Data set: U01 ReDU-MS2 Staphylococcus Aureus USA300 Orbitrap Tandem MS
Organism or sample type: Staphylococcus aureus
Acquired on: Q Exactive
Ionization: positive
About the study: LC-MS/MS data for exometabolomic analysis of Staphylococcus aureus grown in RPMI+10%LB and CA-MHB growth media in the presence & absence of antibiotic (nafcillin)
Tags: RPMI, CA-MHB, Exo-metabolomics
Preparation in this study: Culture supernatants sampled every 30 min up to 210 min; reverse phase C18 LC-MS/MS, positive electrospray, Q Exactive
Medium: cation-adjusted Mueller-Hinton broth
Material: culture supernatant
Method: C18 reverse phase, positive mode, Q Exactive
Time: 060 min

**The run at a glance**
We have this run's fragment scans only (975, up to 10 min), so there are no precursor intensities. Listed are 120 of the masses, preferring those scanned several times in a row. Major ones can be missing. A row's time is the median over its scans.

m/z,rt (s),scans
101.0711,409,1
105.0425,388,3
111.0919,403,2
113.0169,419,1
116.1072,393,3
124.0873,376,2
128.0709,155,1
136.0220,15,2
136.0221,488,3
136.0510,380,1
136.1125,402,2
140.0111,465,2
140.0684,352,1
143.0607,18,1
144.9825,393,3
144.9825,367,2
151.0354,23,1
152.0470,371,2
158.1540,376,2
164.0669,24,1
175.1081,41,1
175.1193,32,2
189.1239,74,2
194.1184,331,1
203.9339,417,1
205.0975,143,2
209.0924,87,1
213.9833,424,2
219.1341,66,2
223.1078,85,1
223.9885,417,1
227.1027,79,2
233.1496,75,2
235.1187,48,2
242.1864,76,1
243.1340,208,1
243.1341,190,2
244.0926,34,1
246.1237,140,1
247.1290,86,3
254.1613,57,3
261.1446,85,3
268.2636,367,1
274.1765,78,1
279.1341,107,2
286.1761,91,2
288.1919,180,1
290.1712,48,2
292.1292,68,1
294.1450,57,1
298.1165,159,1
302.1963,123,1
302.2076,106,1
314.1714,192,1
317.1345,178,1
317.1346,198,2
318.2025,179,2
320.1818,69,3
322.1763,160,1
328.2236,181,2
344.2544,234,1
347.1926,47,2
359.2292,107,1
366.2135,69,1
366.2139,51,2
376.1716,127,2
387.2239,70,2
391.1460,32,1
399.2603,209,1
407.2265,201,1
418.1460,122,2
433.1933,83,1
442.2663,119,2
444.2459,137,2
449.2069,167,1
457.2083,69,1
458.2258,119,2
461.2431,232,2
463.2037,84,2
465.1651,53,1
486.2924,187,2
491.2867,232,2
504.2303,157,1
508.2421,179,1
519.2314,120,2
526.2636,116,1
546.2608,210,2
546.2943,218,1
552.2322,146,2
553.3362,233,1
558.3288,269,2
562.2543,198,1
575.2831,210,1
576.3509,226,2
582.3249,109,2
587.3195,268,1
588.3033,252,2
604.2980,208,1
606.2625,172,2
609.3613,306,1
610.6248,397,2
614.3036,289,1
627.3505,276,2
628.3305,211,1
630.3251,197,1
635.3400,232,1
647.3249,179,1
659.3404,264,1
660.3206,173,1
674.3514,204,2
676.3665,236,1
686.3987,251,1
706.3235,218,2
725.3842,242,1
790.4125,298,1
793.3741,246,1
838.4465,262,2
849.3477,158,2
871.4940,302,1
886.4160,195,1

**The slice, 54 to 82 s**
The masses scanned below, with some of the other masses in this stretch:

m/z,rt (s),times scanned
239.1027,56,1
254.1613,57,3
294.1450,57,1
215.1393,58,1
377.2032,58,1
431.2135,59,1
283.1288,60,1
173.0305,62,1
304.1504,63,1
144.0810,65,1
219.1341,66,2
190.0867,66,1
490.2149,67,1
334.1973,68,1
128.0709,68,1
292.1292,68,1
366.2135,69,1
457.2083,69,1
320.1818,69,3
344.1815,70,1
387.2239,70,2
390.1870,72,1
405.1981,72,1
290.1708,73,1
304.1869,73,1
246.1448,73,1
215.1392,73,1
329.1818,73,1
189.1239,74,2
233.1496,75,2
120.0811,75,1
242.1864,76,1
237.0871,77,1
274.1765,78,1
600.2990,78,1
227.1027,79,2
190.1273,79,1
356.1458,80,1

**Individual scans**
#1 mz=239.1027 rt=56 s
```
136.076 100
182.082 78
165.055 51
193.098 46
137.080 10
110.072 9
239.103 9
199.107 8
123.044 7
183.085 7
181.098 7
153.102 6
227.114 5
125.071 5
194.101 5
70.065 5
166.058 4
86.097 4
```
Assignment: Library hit: Gly-Tyr; C11H14N2O4; [M+H]+; NCC(=O)NC(Cc1ccc(O)cc1)C(=O)O. Compound class: Organic acids and derivatives > Carboxylic acids and derivatives.

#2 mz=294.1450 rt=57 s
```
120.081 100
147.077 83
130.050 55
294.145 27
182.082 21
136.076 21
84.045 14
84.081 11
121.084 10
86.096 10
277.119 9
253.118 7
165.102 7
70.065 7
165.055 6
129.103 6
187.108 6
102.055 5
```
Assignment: Formula C14H19N3O4, ion [M+H]+. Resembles Phe-Gln (NC(=O)CCC(NC(=O)C(N)Cc1ccccc1)C(=O)O) but not peak for peak; possibly an isomer. (Organic acids and derivatives > Carboxylic acids and derivatives)

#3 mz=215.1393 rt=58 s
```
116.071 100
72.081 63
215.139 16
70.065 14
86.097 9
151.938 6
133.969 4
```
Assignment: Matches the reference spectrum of Valylproline. Formula C10H18N2O3, ion [M+H]+, structure CC(C)C(N)C(=O)N1CCCC1C(=O)O. Belongs to Carboxylic acids and derivatives.

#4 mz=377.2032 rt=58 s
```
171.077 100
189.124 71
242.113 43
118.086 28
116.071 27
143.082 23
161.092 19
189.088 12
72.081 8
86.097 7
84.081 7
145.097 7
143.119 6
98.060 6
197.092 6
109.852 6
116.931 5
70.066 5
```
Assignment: Likely formula C15H28N4O7 ([M+H]+, ion C15H29N4O7+).
Ranked candidates for C15H28N4O7 [M+H]+:
  CC(NC(=O)C(NC(=O)C(N)CO)C(C)O)C(=O)NC(C(=O)O)C(C)C (in silico), p=0.17
  something else, p=0.83

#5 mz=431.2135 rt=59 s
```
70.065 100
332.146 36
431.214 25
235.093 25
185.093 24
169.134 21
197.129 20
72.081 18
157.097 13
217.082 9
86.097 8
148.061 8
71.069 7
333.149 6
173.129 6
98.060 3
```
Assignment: Likely formula C18H30N4O8 ([M+H]+, ion C18H31N4O8+). Class: Polypeptides.
Ranked candidates for C18H30N4O8 [M+H]+:
  CC(C)C(N)C(=O)N1CCCC1C(=O)NC(CO)C(=O)NC(CCC(=O)O)C(=O)O (in silico), p=0.20
  something else, p=0.80

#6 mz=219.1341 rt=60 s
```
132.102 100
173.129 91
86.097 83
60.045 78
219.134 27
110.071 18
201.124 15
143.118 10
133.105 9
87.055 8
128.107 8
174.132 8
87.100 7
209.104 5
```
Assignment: Level 2: Serylleucine | C9H18N2O4 | [M+H]+ | CC(C)CC(NC(=O)C(N)CO)C(=O)O No standard was run, so an isomer is possible. Belongs to Organic acids and derivatives / Carboxylic acids and derivatives.

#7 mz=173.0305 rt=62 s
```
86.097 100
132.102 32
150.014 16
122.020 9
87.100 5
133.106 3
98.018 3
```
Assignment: Formula: undetermined. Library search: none.

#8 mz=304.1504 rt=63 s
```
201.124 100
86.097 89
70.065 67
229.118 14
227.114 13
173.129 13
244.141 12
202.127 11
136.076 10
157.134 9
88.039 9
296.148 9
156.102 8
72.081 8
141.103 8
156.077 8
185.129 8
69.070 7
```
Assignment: Likely formula C12H21N3O6 ([M+H]+, ion C12H22N3O6+).
Ranked candidates for C12H21N3O6 [M+H]+:
  Asp-Ile-Gly, CCC(C)C(NC(=O)C(N)CC(=O)O)C(=O)NCC(=O)O, p=0.11
  something else, p=0.89

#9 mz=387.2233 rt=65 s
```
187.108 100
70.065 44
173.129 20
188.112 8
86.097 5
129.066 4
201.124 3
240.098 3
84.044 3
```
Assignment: Likely formula C17H30N4O6 ([M+H]+, ion C17H31N4O6+).
Ranked candidates for C17H30N4O6 [M+H]+:
  CC(NC(=O)C1CCCN1C(=O)C(NC(=O)C(N)C(C)O)C(C)C)C(=O)O (in silico), p=0.21
  something else, p=0.79

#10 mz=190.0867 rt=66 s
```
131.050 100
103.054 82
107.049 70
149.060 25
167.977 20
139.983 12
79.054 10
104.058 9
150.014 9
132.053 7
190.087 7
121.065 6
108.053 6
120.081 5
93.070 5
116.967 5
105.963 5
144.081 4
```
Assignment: Ion formula C11H12NO2+; adduct and structure open. May be an in-source fragment.

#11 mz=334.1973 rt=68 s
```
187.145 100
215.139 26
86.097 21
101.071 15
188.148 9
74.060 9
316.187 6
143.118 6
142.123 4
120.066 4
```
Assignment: Likely formula C14H27N3O6 ([M+H]+, ion C14H28N3O6+). Class: Polypeptides.
Ranked candidates for C14H27N3O6 [M+H]+:
  Thr-Leu-Thr, CC(C)CC(NC(=O)C(N)C(C)O)C(=O)NC(C(=O)O)C(C)O, p=0.11
  Thr-Ile-Thr, CCC(C)C(NC(=O)C(N)C(C)O)C(=O)NC(C(=O)O)C(C)O, p=0.11
  something else, p=0.78

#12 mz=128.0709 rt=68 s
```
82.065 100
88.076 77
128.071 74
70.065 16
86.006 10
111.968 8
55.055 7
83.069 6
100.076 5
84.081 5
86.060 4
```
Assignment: Likely formula C6H9NO2 ([M+H]+, ion C6H10NO2+). Class: Carboxylic acids and derivatives.
Ranked candidates for C6H9NO2 [M+H]+:
  2,3,4,5-tetrahydropyridine-2-carboxylic acid, O=C(O)C1CCCC=N1, p=0.11
  4-methyl-2,3-dihydro-1H-pyrrole-2-carboxylic acid, CC1=CNC(C(=O)O)C1, p=0.06
  something else, p=0.83

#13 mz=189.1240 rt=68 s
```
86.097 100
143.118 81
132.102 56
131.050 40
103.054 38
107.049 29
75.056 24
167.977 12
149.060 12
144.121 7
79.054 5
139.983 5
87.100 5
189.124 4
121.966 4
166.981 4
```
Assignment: Likely formula C8H16N2O3 ([M+H]+, ion C8H17N2O3+). Class: Carboxylic acids and derivatives.

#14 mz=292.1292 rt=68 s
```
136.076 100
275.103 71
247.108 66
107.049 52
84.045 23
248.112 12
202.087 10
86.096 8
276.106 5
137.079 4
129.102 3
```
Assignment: Ion formula C14H18N3O4+; adduct and structure open. Class: Carboxylic acids and derivatives.

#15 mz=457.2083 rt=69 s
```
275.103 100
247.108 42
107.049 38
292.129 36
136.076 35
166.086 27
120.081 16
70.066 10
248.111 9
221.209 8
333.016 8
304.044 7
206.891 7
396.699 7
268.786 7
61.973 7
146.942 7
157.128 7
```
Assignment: Likely formula C23H28N4O6 ([M+H]+, ion C23H29N4O6+).
Ranked candidates for C23H28N4O6 [M+H]+:
  Gln-Tyr-Phe, NC(=O)CCC(N)C(=O)NC(Cc1ccc(O)cc1)C(=O)NC(Cc1ccccc1)C(=O)O, p=0.50
  Tyr-Gln-Phe, NC(=O)CCC(NC(=O)C(N)Cc1ccc(O)cc1)C(=O)NC(Cc1ccccc1)C(=O)O, p=0.04
  something else, p=0.46

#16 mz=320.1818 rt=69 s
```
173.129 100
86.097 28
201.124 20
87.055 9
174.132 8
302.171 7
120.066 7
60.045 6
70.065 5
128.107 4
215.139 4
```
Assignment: Likely formula C13H25N3O6 ([M+H]+, ion C13H26N3O6+). Class: Polypeptides.
Ranked candidates for C13H25N3O6 [M+H]+:
  Ser-Ile-Thr, CCC(C)C(NC(=O)C(N)CO)C(=O)NC(C(=O)O)C(C)O, p=0.43
  Ser-Leu-Thr, CC(C)CC(NC(=O)C(N)CO)C(=O)NC(C(=O)O)C(C)O, p=0.07
  something else, p=0.50

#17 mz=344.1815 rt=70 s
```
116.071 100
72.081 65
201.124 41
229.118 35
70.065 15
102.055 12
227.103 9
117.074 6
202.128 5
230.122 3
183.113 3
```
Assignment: Likely formula C15H25N3O6 ([M+H]+, ion C15H26N3O6+). Class: Carboxylic acids and derivatives.
Ranked candidates for C15H25N3O6 [M+H]+:
  Val-Glu-Pro, CC(C)C(N)C(=O)NC(CCC(=O)O)C(=O)N1CCCC1C(=O)O, p=0.38
  Glu-Val-Pro, CC(C)C(NC(=O)C(N)CCC(=O)O)C(=O)N1CCCC1C(=O)O, p=0.11
  something else, p=0.51

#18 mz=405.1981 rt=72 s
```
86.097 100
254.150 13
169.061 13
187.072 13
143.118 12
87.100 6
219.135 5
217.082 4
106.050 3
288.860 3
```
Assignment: Likely formula C16H28N4O8 ([M+H]+, ion C16H29N4O8+). Class: Polypeptides.
Ranked candidates for C16H28N4O8 [M+H]+:
  CCC(C)C(NC(=O)CNC(=O)C(N)CCC(=O)O)C(=O)NC(CO)C(=O)O (in silico), p=0.16
  something else, p=0.84

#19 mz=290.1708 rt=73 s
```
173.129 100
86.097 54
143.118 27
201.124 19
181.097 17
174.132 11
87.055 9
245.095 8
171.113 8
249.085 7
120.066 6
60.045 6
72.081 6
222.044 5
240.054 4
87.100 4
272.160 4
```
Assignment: Likely formula C12H23N3O5 ([M+H]+, ion C12H24N3O5+). Class: Carboxylic acids and derivatives.
Ranked candidates for C12H23N3O5 [M+H]+:
  Leu-Ser-Ala, CC(C)CC(N)C(=O)NC(CO)C(=O)NC(C)C(=O)O, p=0.08
  Ser-Leu-Ala, CC(C)CC(NC(=O)C(N)CO)C(=O)NC(C)C(=O)O, p=0.07
  Gly-Leu-Thr, CC(C)CC(NC(=O)CN)C(=O)NC(C(=O)O)C(C)O, p=0.06
  something else, p=0.79

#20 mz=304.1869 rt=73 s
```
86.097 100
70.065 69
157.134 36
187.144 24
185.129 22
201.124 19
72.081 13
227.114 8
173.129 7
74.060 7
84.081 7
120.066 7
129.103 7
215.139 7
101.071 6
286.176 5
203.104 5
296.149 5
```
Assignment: Likely formula C13H25N3O5 ([M+H]+, ion C13H26N3O5+). Class: Polypeptides.
Ranked candidates for C13H25N3O5 [M+H]+:
  Ile-Ala-Thr, CCC(C)C(N)C(=O)NC(C)C(=O)NC(C(=O)O)C(C)O, p=0.23
  Leu-Ala-Thr, CC(C)CC(N)C(=O)NC(C)C(=O)NC(C(=O)O)C(C)O, p=0.06
  something else, p=0.71

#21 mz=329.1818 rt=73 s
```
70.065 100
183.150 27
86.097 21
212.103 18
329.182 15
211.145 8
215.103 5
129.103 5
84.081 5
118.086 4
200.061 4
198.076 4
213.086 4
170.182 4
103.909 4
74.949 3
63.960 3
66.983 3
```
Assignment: Likely formula C14H24N4O5 ([M+H]+, ion C14H25N4O5+). Class: Carboxylic acids and derivatives.
Ranked candidates for C14H24N4O5 [M+H]+:
  Pro-Asn-Val, CC(C)C(NC(=O)C(CC(N)=O)NC(=O)C1CCCN1)C(=O)O, p=0.39
  something else, p=0.61

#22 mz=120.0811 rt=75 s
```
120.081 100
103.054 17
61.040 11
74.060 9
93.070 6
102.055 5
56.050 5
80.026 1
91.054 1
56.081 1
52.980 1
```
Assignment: Ion formula C8H10N+; adduct and structure open.

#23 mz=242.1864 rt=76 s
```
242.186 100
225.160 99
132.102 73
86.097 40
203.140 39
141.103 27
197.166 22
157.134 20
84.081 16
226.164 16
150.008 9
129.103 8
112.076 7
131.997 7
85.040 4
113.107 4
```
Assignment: Best ion formula, uncertain: C12H24N3O2+.

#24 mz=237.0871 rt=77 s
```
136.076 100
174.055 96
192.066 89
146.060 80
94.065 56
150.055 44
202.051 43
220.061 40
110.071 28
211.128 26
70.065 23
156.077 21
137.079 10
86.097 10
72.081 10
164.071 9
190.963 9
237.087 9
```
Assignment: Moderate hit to Formylkynurenine, NC(CC(=O)c1ccccc1NC=O)C(=O)O; C11H12N2O4 as [M+H]+. The formula is firmer than the structure. Compound class: Organooxygen compounds.

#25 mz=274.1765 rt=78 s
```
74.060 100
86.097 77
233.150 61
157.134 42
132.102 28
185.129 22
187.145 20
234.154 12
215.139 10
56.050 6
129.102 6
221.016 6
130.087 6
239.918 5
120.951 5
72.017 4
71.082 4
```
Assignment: Ion formula C12H24N3O4+; adduct and structure open.

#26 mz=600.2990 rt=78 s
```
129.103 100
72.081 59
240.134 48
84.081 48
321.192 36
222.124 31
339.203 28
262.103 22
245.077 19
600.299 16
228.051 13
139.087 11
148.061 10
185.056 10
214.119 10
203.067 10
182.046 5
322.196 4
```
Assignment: Likely formula C25H41N7O10 ([M+H]+, ion C25H42N7O10+). Class: Peptidomimetics.
Ranked candidates for C25H41N7O10 [M+H]+:
  CC(C)C(NC(=O)C(CCCCN)NC(=O)C1CCC(=O)N1)C(=O)NC(CC(N)=O)C(=O)NC(CCC(=O)O)C(=O)O (in silico), p=0.18
  something else, p=0.82

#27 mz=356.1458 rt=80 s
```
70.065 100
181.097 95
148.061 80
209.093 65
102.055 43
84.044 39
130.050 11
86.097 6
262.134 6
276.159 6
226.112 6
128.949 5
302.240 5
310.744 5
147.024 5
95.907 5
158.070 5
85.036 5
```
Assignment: Likely formula C15H21N3O7 ([M+H]+, ion C15H22N3O7+). Class: Polypeptides.
Ranked candidates:
  O=C(O)CCC(NC(=O)C1CCCN1C(=O)C1CCC(=O)N1)C(=O)O as [M+H]+ (in silico), p=0.18
  Glu-Pro-Glu, NC(CCC(=O)O)C(=O)N1CCCC1C(=O)NC(CCC(=O)O)C(=O)O as [M+H-H2O]+, p=0.04
  something else, p=0.78

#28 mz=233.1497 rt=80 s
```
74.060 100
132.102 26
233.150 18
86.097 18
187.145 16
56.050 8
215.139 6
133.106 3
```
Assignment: Ion formula C10H21N2O4+; adduct and structure open. Class: Carboxylic acids and derivatives.

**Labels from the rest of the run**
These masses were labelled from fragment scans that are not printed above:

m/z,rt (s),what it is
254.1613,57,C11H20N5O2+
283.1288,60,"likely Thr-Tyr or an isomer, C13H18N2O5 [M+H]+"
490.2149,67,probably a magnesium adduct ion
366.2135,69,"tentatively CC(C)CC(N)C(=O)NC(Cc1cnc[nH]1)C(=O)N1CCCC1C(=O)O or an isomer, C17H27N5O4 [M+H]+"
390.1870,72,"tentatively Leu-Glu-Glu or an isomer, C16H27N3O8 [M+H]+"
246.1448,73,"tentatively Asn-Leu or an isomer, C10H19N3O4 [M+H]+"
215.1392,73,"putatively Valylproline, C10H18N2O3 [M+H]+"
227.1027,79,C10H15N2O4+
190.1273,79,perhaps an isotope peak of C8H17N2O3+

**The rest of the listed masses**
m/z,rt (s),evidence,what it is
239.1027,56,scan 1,"putatively Gly-Tyr, C11H14N2O4 [M+H]+"
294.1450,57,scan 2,"tentatively Phe-Gln or an isomer, C14H19N3O4 [M+H]+"
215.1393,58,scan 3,"putatively Valylproline, C10H18N2O3 [M+H]+"
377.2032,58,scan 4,probably C15H28N4O7 [M+H]+
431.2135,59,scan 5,probably C18H30N4O8 [M+H]+
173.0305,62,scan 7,unknown
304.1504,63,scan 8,probably C12H21N3O6 [M+H]+
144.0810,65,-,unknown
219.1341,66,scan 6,"putatively Serylleucine or an isomer, C9H18N2O4 [M+H]+"
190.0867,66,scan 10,C11H12NO2+
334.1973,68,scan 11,probably C14H27N3O6 [M+H]+
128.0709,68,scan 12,probably C6H9NO2 [M+H]+
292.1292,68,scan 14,C14H18N3O4+
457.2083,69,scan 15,probably C23H28N4O6 [M+H]+
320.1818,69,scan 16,probably C13H25N3O6 [M+H]+
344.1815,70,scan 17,probably C15H25N3O6 [M+H]+
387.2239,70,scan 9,probably C17H30N4O6 [M+H]+
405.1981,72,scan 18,probably C16H28N4O8 [M+H]+
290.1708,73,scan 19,probably C12H23N3O5 [M+H]+
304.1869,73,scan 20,probably C13H25N3O5 [M+H]+
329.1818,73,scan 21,probably C14H24N4O5 [M+H]+
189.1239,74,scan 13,probably C8H16N2O3 [M+H]+
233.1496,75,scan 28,C10H21N2O4+
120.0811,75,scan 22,C8H10N+
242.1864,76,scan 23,tentatively C12H24N3O2+
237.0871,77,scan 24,"tentatively Formylkynurenine or an isomer, C11H12N2O4 [M+H]+"
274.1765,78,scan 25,C12H24N3O4+
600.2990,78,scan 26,probably C25H41N7O10 [M+H]+
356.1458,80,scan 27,probably C15H21N3O7 [M+H]+